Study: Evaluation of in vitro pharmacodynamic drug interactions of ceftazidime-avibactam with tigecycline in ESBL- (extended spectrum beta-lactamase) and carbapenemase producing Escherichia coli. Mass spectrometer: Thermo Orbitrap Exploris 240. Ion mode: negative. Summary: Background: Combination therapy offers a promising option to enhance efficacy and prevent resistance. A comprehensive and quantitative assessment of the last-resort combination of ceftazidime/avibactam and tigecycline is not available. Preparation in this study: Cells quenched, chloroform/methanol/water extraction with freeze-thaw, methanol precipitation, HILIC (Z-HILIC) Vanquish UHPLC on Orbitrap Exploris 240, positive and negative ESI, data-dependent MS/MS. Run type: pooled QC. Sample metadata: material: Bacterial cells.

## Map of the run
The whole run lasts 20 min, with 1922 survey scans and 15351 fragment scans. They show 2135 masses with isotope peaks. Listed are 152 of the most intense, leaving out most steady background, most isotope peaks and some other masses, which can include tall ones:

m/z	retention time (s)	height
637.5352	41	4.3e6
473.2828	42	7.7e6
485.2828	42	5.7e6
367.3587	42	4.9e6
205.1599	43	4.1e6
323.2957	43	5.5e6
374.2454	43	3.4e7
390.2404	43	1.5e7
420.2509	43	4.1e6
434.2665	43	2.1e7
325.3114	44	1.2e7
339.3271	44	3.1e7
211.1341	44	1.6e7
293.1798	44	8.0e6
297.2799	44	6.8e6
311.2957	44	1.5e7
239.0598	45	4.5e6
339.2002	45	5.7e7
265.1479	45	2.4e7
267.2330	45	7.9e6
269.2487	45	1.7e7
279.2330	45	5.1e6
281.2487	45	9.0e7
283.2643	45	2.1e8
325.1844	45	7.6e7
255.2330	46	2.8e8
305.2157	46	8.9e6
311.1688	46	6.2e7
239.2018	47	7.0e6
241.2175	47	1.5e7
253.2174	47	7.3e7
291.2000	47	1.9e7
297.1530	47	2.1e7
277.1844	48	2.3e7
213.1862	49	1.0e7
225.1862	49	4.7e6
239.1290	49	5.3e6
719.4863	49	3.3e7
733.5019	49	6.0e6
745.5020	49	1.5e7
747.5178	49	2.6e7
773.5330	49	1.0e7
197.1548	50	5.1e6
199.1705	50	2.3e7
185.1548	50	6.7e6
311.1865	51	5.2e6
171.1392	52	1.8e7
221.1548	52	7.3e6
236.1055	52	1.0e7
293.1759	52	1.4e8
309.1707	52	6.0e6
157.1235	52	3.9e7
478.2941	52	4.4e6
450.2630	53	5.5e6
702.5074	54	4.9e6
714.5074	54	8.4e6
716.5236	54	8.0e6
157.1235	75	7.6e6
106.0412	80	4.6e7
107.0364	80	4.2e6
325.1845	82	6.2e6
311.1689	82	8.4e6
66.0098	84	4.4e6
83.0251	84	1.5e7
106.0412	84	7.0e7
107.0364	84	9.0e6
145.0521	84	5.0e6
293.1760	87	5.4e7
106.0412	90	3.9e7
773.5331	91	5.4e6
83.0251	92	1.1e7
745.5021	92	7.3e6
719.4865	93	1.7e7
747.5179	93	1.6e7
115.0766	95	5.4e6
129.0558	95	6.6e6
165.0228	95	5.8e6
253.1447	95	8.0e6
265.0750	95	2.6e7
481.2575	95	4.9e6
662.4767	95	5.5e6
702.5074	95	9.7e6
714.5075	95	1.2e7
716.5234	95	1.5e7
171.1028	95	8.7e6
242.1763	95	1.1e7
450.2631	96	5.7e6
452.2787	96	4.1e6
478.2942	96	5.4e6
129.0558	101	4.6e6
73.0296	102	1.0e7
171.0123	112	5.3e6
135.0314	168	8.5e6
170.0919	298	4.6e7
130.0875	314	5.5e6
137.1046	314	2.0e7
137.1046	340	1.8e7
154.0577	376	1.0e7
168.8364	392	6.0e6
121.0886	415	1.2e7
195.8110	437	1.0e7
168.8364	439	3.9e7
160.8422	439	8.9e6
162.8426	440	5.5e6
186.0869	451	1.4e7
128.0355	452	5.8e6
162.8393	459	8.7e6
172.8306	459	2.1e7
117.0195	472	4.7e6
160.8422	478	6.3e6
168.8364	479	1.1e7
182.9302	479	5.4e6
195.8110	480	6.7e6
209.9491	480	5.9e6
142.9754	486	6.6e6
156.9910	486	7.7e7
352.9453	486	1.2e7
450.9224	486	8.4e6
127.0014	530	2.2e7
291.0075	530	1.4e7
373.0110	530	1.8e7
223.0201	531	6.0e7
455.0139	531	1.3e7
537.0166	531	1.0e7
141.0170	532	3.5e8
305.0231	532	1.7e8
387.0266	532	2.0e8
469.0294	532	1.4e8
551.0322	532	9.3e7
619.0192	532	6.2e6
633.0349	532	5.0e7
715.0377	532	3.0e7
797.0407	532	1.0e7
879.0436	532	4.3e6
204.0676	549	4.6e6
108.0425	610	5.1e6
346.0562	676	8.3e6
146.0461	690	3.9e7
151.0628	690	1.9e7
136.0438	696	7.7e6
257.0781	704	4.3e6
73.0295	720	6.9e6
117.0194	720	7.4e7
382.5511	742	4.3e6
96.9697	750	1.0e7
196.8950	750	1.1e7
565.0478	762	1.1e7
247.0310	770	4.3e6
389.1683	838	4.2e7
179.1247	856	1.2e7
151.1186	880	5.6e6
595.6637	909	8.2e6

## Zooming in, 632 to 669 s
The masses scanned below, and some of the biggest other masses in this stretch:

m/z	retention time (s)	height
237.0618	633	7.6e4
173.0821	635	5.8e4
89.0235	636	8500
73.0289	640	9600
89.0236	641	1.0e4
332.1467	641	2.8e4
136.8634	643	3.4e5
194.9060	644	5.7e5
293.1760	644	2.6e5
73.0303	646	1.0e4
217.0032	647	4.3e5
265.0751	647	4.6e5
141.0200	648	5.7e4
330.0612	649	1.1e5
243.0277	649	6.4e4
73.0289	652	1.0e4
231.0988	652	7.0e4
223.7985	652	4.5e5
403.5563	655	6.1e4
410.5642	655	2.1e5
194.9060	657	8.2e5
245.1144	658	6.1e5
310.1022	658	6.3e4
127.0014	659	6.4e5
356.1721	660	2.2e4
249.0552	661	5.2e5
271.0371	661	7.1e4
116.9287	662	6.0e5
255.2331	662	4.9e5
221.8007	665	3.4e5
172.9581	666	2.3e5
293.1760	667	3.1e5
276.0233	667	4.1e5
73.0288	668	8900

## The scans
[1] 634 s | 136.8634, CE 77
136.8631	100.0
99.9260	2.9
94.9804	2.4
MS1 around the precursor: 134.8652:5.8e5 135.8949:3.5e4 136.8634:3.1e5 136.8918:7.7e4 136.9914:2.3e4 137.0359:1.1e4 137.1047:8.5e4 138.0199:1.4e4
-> Reads as inorganic or metal-containing ion. A better scan would help confirm this.

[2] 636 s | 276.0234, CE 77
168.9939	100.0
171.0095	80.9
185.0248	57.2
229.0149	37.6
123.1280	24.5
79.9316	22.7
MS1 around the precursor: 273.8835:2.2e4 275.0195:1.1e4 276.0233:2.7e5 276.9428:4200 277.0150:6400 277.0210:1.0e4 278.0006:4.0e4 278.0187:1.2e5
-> Formula candidates: C14H8ClFNO2- 0.46. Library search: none.

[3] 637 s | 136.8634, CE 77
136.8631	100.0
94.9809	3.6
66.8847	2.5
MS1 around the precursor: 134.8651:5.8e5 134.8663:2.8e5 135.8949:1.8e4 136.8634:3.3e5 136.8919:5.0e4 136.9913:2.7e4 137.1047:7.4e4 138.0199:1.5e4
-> Reads as inorganic or metal-containing ion. A better scan would help confirm this.

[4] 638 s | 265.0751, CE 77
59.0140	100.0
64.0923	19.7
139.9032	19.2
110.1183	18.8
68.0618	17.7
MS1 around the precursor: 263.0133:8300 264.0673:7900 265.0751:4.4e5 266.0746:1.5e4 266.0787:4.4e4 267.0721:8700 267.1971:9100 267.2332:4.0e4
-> Tentative composition C10H17O6S-. A better scan would help confirm this.

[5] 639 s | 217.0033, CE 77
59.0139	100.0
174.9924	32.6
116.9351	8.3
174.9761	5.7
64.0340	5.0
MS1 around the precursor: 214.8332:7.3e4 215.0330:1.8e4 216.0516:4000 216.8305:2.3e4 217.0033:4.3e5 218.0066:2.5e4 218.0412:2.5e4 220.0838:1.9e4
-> Neutral losses: C2H2O to 174.9924. No confident formula. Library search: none.

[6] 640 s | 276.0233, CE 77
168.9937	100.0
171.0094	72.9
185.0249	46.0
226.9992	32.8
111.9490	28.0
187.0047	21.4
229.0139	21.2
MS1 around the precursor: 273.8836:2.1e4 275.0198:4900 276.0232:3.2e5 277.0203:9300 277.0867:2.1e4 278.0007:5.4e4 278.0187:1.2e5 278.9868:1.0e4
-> Formula candidates: C14H8ClFNO2- 0.44. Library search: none.

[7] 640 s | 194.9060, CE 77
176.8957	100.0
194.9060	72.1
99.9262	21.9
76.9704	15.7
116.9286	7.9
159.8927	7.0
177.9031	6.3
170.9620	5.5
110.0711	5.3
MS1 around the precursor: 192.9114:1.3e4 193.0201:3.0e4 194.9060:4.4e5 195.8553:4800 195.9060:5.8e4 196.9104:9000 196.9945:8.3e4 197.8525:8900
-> Reads as inorganic or metal-containing ion.

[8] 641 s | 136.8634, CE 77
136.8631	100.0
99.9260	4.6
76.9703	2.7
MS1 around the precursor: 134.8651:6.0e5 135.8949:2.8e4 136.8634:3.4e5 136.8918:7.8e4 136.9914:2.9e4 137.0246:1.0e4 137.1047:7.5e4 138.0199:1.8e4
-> Reads as inorganic or metal-containing ion. A better scan would help confirm this.

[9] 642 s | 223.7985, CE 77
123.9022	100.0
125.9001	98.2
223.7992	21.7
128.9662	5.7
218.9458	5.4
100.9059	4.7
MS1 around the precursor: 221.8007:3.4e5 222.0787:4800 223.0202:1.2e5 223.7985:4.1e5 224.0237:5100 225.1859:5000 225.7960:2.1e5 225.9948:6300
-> Reads as inorganic or metal-containing ion.

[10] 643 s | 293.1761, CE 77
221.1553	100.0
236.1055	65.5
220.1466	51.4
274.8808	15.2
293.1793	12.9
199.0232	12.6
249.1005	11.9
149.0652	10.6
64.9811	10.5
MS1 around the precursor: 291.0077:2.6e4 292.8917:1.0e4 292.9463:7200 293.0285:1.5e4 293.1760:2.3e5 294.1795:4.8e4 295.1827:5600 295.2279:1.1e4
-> Formula candidates: C17H25O4- 0.82. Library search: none.

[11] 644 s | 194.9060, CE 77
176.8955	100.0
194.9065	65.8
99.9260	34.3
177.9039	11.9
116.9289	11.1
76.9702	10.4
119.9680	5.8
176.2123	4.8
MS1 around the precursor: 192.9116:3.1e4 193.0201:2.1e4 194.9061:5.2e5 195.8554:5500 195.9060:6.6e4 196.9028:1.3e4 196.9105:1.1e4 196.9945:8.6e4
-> Reads as inorganic or metal-containing ion.

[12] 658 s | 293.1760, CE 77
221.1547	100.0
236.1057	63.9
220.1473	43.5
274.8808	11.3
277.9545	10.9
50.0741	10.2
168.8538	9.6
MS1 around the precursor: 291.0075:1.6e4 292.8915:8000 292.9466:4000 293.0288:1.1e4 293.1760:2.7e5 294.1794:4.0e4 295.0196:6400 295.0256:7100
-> Formula candidates: C17H25O4- 0.84. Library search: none.

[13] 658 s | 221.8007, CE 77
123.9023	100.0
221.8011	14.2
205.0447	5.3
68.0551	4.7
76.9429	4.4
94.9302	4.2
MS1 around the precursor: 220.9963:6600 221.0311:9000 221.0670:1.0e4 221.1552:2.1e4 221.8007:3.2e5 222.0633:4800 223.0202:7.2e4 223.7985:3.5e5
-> Reads as inorganic or metal-containing ion.

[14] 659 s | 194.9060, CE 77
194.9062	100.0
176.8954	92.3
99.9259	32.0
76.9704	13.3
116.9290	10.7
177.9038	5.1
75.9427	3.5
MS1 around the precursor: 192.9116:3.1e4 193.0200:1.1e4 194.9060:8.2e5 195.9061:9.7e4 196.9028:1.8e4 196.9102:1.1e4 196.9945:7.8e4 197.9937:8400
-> Reads as inorganic or metal-containing ion.

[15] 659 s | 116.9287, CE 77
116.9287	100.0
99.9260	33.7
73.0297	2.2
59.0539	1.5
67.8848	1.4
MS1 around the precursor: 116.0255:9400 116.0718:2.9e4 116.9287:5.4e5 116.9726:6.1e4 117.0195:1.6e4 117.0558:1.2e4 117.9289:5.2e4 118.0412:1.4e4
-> Reads as inorganic or metal-containing ion.

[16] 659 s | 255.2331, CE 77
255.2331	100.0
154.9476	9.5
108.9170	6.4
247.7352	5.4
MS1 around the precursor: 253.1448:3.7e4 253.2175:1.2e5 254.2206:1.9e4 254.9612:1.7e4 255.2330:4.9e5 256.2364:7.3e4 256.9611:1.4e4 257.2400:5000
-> Composition C16H31O2-; not identified further.

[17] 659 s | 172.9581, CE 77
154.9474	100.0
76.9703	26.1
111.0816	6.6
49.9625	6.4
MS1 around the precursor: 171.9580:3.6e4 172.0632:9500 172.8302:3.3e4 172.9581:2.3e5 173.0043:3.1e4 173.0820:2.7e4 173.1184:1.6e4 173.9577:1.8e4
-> Neutral losses: H2O to 154.9474. Tentative composition C2H5O5S2-. A better scan would help confirm this.

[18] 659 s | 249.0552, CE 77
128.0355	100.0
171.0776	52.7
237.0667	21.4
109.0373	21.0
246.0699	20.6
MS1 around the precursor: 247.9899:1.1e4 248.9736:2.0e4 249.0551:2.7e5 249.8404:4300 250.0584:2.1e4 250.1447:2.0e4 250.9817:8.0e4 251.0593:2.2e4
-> Assigned ions: 171.0776 C7H11N2O3-, 128.0355 C5H6NO3-. Tentatively gamma-Glutamylcysteine, NC(CCC(=O)NC(CS)C(=O)O)C(=O)O (C8H14N2O5S, [M-H]-). Class: Carboxylic acids and derivatives.
Candidates for C8H14N2O5S [M-H]-, with the chance of each: gamma-Glutamylcysteine, NC(CCC(=O)NC(CS)C(=O)O)C(=O)O: 53%; glutamylcysteine, NC(CCC(=O)O)C(=O)NC(CS)C(=O)O: 10%; Cys-Glu, NC(CS)C(=O)NC(CCC(=O)O)C(=O)O: 7%; not listed: 30%

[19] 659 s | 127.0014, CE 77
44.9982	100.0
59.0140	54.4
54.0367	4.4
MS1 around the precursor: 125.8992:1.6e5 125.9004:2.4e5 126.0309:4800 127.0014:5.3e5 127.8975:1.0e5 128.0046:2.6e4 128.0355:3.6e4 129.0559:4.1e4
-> Likely salt cluster ion: C3H4O4Na-.

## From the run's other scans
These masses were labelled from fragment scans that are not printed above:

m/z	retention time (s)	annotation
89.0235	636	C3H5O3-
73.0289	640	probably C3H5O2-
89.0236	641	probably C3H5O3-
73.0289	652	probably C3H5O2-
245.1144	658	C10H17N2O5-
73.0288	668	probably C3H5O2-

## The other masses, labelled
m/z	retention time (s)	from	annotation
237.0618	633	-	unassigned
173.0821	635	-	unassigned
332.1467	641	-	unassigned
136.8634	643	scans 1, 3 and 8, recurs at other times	probably an inorganic or metal-containing ion (perhaps background, or a peak's tail)
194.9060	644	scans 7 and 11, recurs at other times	probably an inorganic or metal-containing ion (perhaps background, or a peak's tail)
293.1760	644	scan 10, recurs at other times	unassigned (perhaps background, or a peak's tail)
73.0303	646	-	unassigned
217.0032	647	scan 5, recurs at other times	unassigned (perhaps background, or a peak's tail)
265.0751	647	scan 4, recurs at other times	tentatively C10H17O6S- (perhaps background, or a peak's tail)
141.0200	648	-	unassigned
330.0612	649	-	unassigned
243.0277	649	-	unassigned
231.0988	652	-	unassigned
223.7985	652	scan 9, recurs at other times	probably an inorganic or metal-containing ion (perhaps background, or a peak's tail)
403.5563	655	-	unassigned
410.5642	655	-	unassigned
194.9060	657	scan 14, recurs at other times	probably an inorganic or metal-containing ion (perhaps background, or a peak's tail)
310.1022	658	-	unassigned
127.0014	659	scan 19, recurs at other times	probably a salt cluster ion (perhaps background, or a peak's tail)
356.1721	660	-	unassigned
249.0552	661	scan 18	tentatively gamma-Glutamylcysteine, C8H14N2O5S [M-H]-
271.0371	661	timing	probably [M+Na-2H]- of the molecule that gives 249.0552 (tentatively gamma-Glutamylcysteine)
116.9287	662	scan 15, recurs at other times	probably an inorganic or metal-containing ion (perhaps background, or a peak's tail)
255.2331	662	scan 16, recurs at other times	probably C16H31O2- (perhaps background, or a peak's tail)
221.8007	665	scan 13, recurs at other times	probably an inorganic or metal-containing ion (perhaps background, or a peak's tail)
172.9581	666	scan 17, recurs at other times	tentatively C2H5O5S2- (perhaps background, or a peak's tail)
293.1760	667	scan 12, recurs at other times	unassigned (perhaps background, or a peak's tail)
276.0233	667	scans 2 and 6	unassigned

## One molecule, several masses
- At 661 s, 2 masses probably come from one molecule, tentatively gamma-Glutamylcysteine (C8H14N2O5S): 249.0552 [M-H]- and 271.0371 [M+Na-2H]-.